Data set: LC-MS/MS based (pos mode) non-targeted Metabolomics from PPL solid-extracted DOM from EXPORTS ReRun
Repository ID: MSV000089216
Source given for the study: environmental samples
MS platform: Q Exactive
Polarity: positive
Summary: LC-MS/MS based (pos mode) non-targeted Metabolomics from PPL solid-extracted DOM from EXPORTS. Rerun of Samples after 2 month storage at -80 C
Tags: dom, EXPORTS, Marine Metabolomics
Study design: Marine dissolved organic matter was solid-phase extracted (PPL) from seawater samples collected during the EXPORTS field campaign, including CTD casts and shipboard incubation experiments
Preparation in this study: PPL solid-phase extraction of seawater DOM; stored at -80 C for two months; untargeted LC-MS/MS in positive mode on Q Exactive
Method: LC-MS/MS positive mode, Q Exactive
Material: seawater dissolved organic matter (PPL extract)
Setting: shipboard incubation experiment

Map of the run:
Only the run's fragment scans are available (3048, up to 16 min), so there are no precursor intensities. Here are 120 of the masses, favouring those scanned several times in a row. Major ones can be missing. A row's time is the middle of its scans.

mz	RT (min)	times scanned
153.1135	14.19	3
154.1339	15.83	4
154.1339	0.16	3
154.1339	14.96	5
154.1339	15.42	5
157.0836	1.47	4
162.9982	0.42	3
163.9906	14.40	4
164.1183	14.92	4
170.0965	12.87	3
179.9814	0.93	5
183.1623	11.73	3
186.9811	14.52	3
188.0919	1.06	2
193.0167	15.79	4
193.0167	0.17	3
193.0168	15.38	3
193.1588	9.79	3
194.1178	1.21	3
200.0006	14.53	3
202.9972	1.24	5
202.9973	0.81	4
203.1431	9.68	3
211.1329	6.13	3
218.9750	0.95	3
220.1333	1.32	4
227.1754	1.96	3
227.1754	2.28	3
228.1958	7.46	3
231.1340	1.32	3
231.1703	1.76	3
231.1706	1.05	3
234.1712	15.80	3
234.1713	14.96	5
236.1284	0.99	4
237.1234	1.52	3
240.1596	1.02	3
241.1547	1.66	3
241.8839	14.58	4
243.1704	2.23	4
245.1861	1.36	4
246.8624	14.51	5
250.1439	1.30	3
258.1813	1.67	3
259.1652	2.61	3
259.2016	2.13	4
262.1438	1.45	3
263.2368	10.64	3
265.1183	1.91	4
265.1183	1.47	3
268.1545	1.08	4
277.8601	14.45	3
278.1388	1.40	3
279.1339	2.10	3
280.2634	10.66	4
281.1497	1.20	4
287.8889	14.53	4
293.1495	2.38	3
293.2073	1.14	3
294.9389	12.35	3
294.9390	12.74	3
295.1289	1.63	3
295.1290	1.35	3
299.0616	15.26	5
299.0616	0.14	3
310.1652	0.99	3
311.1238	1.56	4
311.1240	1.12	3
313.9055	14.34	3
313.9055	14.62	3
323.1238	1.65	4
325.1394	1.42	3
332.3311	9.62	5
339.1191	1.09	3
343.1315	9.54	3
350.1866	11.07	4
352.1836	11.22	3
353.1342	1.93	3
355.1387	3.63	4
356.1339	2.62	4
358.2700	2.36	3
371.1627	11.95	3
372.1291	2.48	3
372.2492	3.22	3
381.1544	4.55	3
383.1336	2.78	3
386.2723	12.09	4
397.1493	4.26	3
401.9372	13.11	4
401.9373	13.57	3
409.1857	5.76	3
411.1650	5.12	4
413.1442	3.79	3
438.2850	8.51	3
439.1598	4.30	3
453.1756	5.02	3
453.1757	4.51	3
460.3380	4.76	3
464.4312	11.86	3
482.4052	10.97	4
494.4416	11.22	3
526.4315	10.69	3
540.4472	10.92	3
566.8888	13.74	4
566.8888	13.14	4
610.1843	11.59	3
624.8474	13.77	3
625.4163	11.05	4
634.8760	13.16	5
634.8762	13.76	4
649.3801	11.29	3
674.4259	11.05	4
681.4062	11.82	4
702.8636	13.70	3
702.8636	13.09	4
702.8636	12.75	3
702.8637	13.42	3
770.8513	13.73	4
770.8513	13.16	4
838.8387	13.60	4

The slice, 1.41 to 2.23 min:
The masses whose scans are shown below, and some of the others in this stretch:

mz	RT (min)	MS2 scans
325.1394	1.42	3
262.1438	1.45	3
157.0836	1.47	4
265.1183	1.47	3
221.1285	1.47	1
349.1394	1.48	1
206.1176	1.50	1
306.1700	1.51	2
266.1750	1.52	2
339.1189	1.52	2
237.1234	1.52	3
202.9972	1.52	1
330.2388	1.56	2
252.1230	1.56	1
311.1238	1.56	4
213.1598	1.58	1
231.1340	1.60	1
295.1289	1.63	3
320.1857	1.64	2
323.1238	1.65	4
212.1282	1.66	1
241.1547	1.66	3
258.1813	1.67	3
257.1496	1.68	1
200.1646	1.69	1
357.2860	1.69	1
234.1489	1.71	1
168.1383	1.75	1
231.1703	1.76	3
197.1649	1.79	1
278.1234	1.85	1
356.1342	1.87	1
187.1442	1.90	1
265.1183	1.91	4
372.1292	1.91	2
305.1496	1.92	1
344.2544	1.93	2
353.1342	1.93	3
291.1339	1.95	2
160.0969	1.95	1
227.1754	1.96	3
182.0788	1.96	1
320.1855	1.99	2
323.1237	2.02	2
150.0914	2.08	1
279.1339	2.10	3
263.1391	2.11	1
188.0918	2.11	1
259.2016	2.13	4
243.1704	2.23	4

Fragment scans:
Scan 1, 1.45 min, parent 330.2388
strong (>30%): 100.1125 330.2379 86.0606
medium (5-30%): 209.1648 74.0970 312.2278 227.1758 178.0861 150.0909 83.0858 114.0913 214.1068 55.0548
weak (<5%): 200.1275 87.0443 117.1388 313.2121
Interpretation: Likely formula C16H31N3O4 ([M+H]+, ion C16H32N3O4+).
Peak assignments: m/z 55.0548 C4H7+; m/z 74.0970 C4H12N+; m/z 83.0858 C6H11+; m/z 86.0606 C4H8NO+; m/z 87.0443 C4H7O2+; m/z 100.1125 C6H14N+; m/z 114.0913 C6H12NO+; m/z 117.1388 C6H17N2+; m/z 150.0909 C9H12NO+; m/z 178.0861 C10H12NO2+; m/z 209.1648 C12H21N2O+; m/z 227.1758 C12H23N2O2+; m/z 330.2379 precursor
Candidates for C16H31N3O4 [M+H]+, with the chance of each: NCCCCCCNC(=O)CCCCC(=O)NCCCC(=O)O (in silico), p=0.16; other, p=0.84

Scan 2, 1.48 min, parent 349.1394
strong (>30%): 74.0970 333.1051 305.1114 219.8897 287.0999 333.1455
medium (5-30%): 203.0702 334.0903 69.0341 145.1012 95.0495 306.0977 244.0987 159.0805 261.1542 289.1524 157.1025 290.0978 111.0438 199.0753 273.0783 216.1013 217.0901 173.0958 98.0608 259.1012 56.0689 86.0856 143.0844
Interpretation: Low-mass fragments fit 159.0805 C11H11O+, 145.1012 C11H13+, 95.0495 C6H7O+, 74.0970 C4H12N+, 69.0341 C4H5O+.

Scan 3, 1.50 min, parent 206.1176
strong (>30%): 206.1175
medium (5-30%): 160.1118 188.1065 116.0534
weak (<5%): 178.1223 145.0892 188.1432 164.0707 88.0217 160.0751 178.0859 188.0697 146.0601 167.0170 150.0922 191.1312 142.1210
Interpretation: Composition C12H16NO2+; not identified further.
Peak assignments: m/z 145.0892 C10H11N+•; m/z 146.0601 C9H8NO+ (C3H8O lost); m/z 150.0922 C9H12NO+ (C3H4O lost); m/z 160.1118 C11H14N+ (CH2O2 lost); m/z 164.0707 C9H10NO2+ (C3H6 lost); m/z 178.0859 C10H12NO2+ (C2H4 lost); m/z 178.1223 C11H16NO+ (CO lost); m/z 188.1065 C12H14NO+ (H2O lost); m/z 206.1175 precursor

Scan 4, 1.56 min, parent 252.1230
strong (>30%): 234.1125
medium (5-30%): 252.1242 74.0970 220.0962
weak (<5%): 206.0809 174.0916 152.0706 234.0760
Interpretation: Likely formula C13H17NO4 ([M+H]+, ion C13H18NO4+).
Peak assignments: m/z 74.0970 C4H12N+; m/z 152.0706 C8H10NO2+; m/z 174.0916 C11H12NO+ (C2H6O3 lost); m/z 206.0809 C11H12NO3+ (C2H6O lost); m/z 234.1125 C13H16NO3+ (H2O lost); m/z 252.1242 precursor

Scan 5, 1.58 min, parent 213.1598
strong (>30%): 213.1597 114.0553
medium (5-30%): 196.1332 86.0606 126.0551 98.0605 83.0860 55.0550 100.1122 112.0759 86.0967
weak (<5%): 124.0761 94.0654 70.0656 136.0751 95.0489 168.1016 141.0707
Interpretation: Composition C11H21N2O2+; not identified further.
Peak assignments: m/z 55.0550 C4H7+; m/z 70.0656 C4H8N+; m/z 83.0860 C6H11+; m/z 86.0606 C4H8NO+; m/z 86.0967 C5H12N+; m/z 94.0654 C6H8N+; m/z 98.0605 C5H8NO+; m/z 100.1122 C6H14N+; m/z 112.0759 C6H10NO+; m/z 114.0553 C5H8NO2+ (C6H13N lost); m/z 124.0761 C7H10NO+ (C4H11NO lost); m/z 126.0551 C6H8NO2+ (C5H13N lost); m/z 196.1332 C11H18NO2+ (NH3 lost); m/z 213.1597 precursor

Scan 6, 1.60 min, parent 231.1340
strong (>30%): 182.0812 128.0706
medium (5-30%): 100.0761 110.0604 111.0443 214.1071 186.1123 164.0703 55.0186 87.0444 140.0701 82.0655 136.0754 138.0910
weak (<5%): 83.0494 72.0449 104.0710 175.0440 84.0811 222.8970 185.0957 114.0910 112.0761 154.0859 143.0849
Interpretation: Composition C10H19N2O4+; not identified further.
Peak assignments: m/z 55.0186 C3H3O+; m/z 72.0449 C3H6NO+; m/z 82.0655 C5H8N+; m/z 83.0494 C5H7O+; m/z 87.0444 C4H7O2+; m/z 100.0761 C5H10NO+; m/z 104.0710 C4H10NO2+; m/z 110.0604 C6H8NO+; m/z 111.0443 C6H7O2+; m/z 128.0706 C6H10NO2+; m/z 136.0754 C8H10NO+; m/z 138.0910 C8H12NO+ (C2H7NO3 lost); m/z 140.0701 C7H10NO2+ (C3H9NO2 lost); m/z 164.0703 C9H10NO2+; m/z 182.0812 C9H12NO3+; m/z 186.1123 C9H16NO3+ (CH3NO lost); m/z 214.1071 C10H16NO4+ (NH3 lost)

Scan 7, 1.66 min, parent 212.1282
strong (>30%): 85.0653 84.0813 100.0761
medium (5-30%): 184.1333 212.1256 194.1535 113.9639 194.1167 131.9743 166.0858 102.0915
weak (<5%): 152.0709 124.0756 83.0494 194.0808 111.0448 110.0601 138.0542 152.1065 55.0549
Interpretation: Composition C11H18NO3+; not identified further.
Peak assignments: m/z 83.0494 C5H7O+; m/z 84.0813 C5H10N+; m/z 85.0653 C5H9O+; m/z 100.0761 C5H10NO+; m/z 102.0915 C5H12NO+; m/z 110.0601 C6H8NO+; m/z 111.0448 C6H7O2+; m/z 124.0756 C7H10NO+ (C4H8O2 lost); m/z 152.0709 C8H10NO2+ (C3H8O lost); m/z 166.0858 C9H12NO2+ (C2H6O lost); m/z 184.1333 C10H18NO2+ (CO lost)

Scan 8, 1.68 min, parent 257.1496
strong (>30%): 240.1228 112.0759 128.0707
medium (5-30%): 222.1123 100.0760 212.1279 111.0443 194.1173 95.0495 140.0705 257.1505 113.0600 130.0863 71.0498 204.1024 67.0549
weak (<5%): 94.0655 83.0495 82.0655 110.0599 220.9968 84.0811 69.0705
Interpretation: Composition C12H21N2O4+; not identified further.
Peak assignments: m/z 67.0549 C5H7+; m/z 71.0498 C4H7O+; m/z 83.0495 C5H7O+; m/z 94.0655 C6H8N+; m/z 95.0495 C6H7O+; m/z 100.0760 C5H10NO+; m/z 111.0443 C6H7O2+; m/z 112.0759 C6H10NO+; m/z 113.0600 C6H9O2+; m/z 128.0707 C6H10NO2+; m/z 130.0863 C6H12NO2+; m/z 140.0705 C7H10NO2+; m/z 194.1173 C11H16NO2+ (CH5NO2 lost); m/z 204.1024 C12H14NO2+ (2 H2O + NH3 lost); m/z 212.1279 C11H18NO3+ (CH3NO lost); m/z 222.1123 C12H16NO3+ (H2O + NH3 lost); m/z 240.1228 C12H18NO4+ (NH3 lost); m/z 257.1505 precursor

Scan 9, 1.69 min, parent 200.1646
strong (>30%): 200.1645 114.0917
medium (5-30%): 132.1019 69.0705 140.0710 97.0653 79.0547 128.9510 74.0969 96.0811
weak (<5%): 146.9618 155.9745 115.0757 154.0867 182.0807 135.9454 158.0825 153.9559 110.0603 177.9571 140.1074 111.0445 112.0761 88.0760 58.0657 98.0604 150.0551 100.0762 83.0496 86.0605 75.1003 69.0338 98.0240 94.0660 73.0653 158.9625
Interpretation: Likely formula C11H21NO2 ([M+H]+, ion C11H22NO2+).
Peak assignments: m/z 58.0657 C3H8N+; m/z 69.0705 C5H9+; m/z 74.0969 C4H12N+; m/z 79.0547 C6H7+; m/z 83.0496 C5H7O+; m/z 88.0760 C4H10NO+; m/z 96.0811 C6H10N+; m/z 97.0653 C6H9O+; m/z 98.0604 C5H8NO+; m/z 100.0762 C5H10NO+; m/z 110.0603 C6H8NO+; m/z 112.0761 C6H10NO+ (C5H12O lost); m/z 114.0917 C6H12NO+ (C5H10O lost); m/z 115.0757 C6H11O2+ (C5H11N lost); m/z 132.1019 C6H14NO2+ (C5H8 lost); m/z 140.1074 C8H14NO+ (C3H8O lost); m/z 200.1645 precursor
Candidates for C11H21NO2 [M+H]+, with the chance of each: 6-(cyclopentylamino)hexanoic acid, O=C(O)CCCCCNC1CCCC1, p=0.11; cyclopentyl 6-aminohexanoate, NCCCCCC(=O)OC1CCCC1, p=0.06; other, p=0.83

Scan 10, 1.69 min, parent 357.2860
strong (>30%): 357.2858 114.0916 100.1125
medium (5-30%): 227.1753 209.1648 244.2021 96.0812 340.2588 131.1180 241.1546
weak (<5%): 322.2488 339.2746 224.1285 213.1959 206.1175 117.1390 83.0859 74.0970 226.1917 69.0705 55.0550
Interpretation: Likely formula C18H36N4O3 ([M+H]+, ion C18H37N4O3+).
Peak assignments: m/z 74.0970 C4H12N+; m/z 83.0859 C6H11+; m/z 96.0812 C6H10N+; m/z 100.1125 C6H14N+; m/z 114.0916 C6H12NO+; m/z 117.1390 C6H17N2+; m/z 131.1180 C6H15N2O+; m/z 209.1648 C12H21N2O+; m/z 213.1959 C12H25N2O+; m/z 226.1917 C12H24N3O+; m/z 227.1753 C12H23N2O2+; m/z 241.1546 C12H21N2O3+; m/z 244.2021 C12H26N3O2+; m/z 322.2488 C18H32N3O2+ (H2O + NH3 lost); m/z 357.2858 precursor

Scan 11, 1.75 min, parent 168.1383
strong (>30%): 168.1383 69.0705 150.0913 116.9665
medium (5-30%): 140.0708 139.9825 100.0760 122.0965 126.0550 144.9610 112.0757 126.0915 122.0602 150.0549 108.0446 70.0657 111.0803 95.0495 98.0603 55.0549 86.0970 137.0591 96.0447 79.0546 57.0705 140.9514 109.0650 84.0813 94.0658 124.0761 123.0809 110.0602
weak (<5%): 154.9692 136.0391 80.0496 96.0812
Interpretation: Ion formula probably C10H18NO+.
Peak assignments: m/z 55.0549 C4H7+; m/z 57.0705 C4H9+; m/z 69.0705 C5H9+ (C5H9NO lost); m/z 70.0657 C4H8N+ (C6H10O lost); m/z 79.0546 C6H7+ (C4H11NO lost); m/z 80.0496 C5H6N+ (C5H12O lost); m/z 84.0813 C5H10N+ (C5H8O lost); m/z 86.0970 C5H12N+ (C5H6O lost); m/z 94.0658 C6H8N+ (C4H10O lost); m/z 95.0495 C6H7O+ (C4H11N lost); m/z 96.0447 C5H6NO+ (C5H12 lost); m/z 96.0812 C6H10N+ (C4H8O lost); m/z 98.0603 C5H8NO+ (C5H10 lost); m/z 100.0760 C5H10NO+ (C5H8 lost); m/z 109.0650 C7H9O+ (C3H9N lost); m/z 110.0602 C6H8NO+ (C4H10 lost); m/z 111.0803 C7H11O+ (C3H7N lost); m/z 112.0757 C6H10NO+ (C4H8 lost); m/z 122.0965 C8H12N+ (C2H6O lost); m/z 123.0809 C8H11O+ (C2H7N lost); m/z 124.0761 C7H10NO+ (C3H8 lost); m/z 126.0915 C7H12NO+ (C3H6 lost); m/z 168.1383 precursor

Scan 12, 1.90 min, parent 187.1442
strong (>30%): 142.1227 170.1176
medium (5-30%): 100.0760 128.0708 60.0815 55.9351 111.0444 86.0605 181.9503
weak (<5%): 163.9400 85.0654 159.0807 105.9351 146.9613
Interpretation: Tentatively N'-propylhexanediamide, CCCNC(=O)CCCCC(N)=O (C9H18N2O2, [M+H]+).
Peak assignments: m/z 60.0815 C3H10N+; m/z 85.0654 C5H9O+; m/z 86.0605 C4H8NO+; m/z 100.0760 C5H10NO+ (C4H9NO lost); m/z 128.0708 C6H10NO2+ (C3H9N lost); m/z 142.1227 C8H16NO+ (CH3NO lost); m/z 170.1176 C9H16NO2+ (NH3 lost)
Candidates for C9H18N2O2 [M+H]+, with the chance of each: N'-propylhexanediamide, CCCNC(=O)CCCCC(N)=O, p=0.57; other, p=0.43

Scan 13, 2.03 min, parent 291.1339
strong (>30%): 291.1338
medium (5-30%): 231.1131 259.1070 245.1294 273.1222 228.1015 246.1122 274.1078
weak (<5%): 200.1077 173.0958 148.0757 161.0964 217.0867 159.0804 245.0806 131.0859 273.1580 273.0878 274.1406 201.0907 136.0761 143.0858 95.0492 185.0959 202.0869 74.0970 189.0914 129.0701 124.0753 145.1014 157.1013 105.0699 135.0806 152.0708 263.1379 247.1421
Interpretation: Composition C15H19N2O4+; not identified further.
Peak assignments: m/z 74.0970 C4H12N+; m/z 95.0492 C6H7O+; m/z 105.0699 C8H9+; m/z 124.0753 C7H10NO+; m/z 129.0701 C10H9+; m/z 131.0859 C10H11+; m/z 135.0806 C9H11O+; m/z 136.0761 C8H10NO+; m/z 143.0858 C11H11+; m/z 145.1014 C11H13+; m/z 148.0757 C9H10NO+; m/z 152.0708 C8H10NO2+; m/z 157.1013 C12H13+; m/z 159.0804 C11H11O+; m/z 161.0964 C11H13O+; m/z 173.0958 C12H13O+; m/z 185.0959 C13H13O+; m/z 189.0914 C12H13O2+; m/z 200.1077 C13H14NO+ (C2H5NO3 lost); m/z 201.0907 C13H13O2+ (C2H6N2O2 lost); m/z 202.0869 C12H12NO2+ (C3H7NO2 lost); m/z 217.0867 C13H13O3+ (C2H6N2O lost); m/z 228.1015 C14H14NO2+ (CH5NO2 lost); m/z 231.1131 C13H15N2O2+ (C2H4O2 lost); m/z 245.0806 C14H13O4+ (CH6N2 lost); m/z 245.1294 C14H17N2O2+ (CH2O2 lost); m/z 246.1122 C14H16NO3+ (CH3NO lost); m/z 274.1078 C15H16NO4+ (NH3 lost); m/z 291.1338 precursor

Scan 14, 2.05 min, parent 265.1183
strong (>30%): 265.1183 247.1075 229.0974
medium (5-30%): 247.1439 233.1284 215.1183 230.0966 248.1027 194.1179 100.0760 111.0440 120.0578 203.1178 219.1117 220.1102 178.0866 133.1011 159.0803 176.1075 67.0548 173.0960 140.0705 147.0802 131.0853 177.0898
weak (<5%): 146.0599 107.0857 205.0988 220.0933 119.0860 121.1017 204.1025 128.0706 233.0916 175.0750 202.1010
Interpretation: Composition C13H17N2O4+; not identified further.
Peak assignments: m/z 67.0548 C5H7+; m/z 100.0760 C5H10NO+; m/z 107.0857 C8H11+; m/z 111.0440 C6H7O2+; m/z 119.0860 C9H11+; m/z 120.0578 C8H8O+•; m/z 121.1017 C9H13+; m/z 128.0706 C6H10NO2+; m/z 131.0853 C10H11+; m/z 133.1011 C10H13+; m/z 140.0705 C7H10NO2+; m/z 146.0599 C9H8NO+; m/z 147.0802 C10H11O+; m/z 159.0803 C11H11O+; m/z 173.0960 C12H13O+ (CH4N2O3 lost); m/z 175.0750 C11H11O2+ (C2H6N2O2 lost); m/z 176.1075 C11H14NO+ (C2H3NO3 lost); m/z 178.0866 C10H12NO2+ (C3H5NO2 lost); m/z 194.1179 C11H16NO2+ (C2HNO2 lost); m/z 203.1178 C12H15N2O+ (CH2O3 lost); m/z 204.1025 C12H14NO2+ (CH3NO2 lost); m/z 229.0974 C13H13N2O2+ (2 H2O lost); m/z 247.1075 C13H15N2O3+ (H2O lost); m/z 265.1183 precursor

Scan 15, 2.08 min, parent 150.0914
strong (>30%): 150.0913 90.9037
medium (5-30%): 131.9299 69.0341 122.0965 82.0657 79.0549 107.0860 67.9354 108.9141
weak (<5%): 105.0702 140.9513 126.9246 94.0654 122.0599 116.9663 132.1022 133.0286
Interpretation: Ion formula probably C9H12NO+.

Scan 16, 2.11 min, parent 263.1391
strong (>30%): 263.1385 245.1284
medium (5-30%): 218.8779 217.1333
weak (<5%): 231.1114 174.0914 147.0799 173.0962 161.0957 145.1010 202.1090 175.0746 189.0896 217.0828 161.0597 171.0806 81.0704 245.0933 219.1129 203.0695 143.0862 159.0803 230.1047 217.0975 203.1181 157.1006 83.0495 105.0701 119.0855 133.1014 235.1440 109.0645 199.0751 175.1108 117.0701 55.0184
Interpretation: Composition C14H19N2O3+; not identified further.
Peak assignments: m/z 55.0184 C3H3O+; m/z 81.0704 C6H9+; m/z 83.0495 C5H7O+; m/z 105.0701 C8H9+; m/z 109.0645 C7H9O+; m/z 117.0701 C9H9+; m/z 119.0855 C9H11+; m/z 133.1014 C10H13+; m/z 143.0862 C11H11+; m/z 145.1010 C11H13+; m/z 147.0799 C10H11O+; m/z 157.1006 C12H13+; m/z 159.0803 C11H11O+; m/z 161.0597 C10H9O2+; m/z 161.0957 C11H13O+; m/z 171.0806 C12H11O+ (C2H8N2O2 lost); m/z 173.0962 C12H13O+ (C2H6N2O2 lost); m/z 174.0914 C11H12NO+ (C3H7NO2 lost); m/z 199.0751 C13H11O2+; m/z 203.1181 C12H15N2O+ (C2H4O2 lost); m/z 217.0975 C12H13N2O2+ (C2H6O lost); m/z 217.1333 C13H17N2O+ (CH2O2 lost); m/z 219.1129 C12H15N2O2+ (C2H4O lost); m/z 235.1440 C13H19N2O2+ (CO lost); m/z 245.1284 C14H17N2O2+ (H2O lost); m/z 263.1385 precursor

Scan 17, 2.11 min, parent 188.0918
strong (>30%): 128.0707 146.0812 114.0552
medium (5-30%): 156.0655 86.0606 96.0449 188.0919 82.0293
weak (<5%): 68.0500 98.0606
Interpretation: Composition C8H14NO4+; not identified further.
Peak assignments: m/z 68.0500 C4H6N+; m/z 82.0293 C4H4NO+; m/z 86.0606 C4H8NO+; m/z 96.0449 C5H6NO+ (C3H8O3 lost); m/z 114.0552 C5H8NO2+ (C3H6O2 lost); m/z 128.0707 C6H10NO2+ (C2H4O2 lost); m/z 146.0812 C6H12NO3+ (C2H2O lost); m/z 156.0655 C7H10NO3+ (CH4O lost); m/z 188.0919 precursor

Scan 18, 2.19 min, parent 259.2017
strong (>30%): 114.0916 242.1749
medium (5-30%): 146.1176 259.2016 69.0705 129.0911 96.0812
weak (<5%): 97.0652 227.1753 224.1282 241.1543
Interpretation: Likely formula C13H26N2O3 ([M+H]+, ion C13H27N2O3+).
Peak assignments: m/z 69.0705 C5H9+; m/z 96.0812 C6H10N+; m/z 97.0652 C6H9O+; m/z 114.0916 C6H12NO+; m/z 129.0911 C7H13O2+; m/z 146.1176 C7H16NO2+; m/z 242.1749 C13H24NO3+ (NH3 lost); m/z 259.2016 precursor
Candidates for C13H26N2O3 [M+H]+, with the chance of each: methyl 6-(6-aminohexanoylamino)hexanoate, COC(=O)CCCCCNC(=O)CCCCCN (in silico), p=0.14; other, p=0.86

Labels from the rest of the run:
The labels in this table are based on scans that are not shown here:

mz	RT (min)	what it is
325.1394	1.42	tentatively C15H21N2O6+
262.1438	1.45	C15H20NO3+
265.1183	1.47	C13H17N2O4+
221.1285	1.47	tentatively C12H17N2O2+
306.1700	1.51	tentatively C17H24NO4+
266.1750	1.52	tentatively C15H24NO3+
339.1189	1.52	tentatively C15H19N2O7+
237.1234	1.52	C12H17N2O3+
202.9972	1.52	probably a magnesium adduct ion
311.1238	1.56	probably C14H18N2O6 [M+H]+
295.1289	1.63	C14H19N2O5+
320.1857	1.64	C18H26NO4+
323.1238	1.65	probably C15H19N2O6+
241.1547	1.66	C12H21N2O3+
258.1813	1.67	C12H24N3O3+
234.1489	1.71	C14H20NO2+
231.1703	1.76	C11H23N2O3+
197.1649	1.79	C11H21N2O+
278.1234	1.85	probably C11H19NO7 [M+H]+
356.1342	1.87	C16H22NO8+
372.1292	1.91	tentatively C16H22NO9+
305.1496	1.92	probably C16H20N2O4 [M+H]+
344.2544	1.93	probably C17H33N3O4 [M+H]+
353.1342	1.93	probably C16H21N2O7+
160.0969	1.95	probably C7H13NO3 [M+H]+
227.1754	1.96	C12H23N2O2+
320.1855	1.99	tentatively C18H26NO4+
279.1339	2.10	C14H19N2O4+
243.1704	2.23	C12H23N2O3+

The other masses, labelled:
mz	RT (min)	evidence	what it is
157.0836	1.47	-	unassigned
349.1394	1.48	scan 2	unassigned
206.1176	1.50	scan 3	C12H16NO2+
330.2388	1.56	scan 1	probably C16H31N3O4 [M+H]+
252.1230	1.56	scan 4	probably C13H17NO4 [M+H]+
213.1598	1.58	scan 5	C11H21N2O2+
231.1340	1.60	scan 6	C10H19N2O4+
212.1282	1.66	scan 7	C11H18NO3+
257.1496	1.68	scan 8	C12H21N2O4+
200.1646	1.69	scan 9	probably C11H21NO2 [M+H]+
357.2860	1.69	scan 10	probably C18H36N4O3 [M+H]+
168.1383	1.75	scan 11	tentatively C10H18NO+
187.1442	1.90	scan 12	tentatively N'-propylhexanediamide, C9H18N2O2 [M+H]+, usually a lab contaminant
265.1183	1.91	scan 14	C13H17N2O4+
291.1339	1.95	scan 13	C15H19N2O4+
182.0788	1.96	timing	probably [M+Na]+ of the molecule that gives 160.0969 (C7H13NO3)
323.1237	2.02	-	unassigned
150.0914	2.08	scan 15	tentatively C9H12NO+
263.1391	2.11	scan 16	C14H19N2O3+
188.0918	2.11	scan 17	C8H14NO4+
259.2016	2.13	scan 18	probably C13H26N2O3 [M+H]+

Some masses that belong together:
- At 1.95 min, 2 masses probably come from one molecule, C7H13NO3: 160.0969 [M+H]+ and 182.0788 [M+Na]+.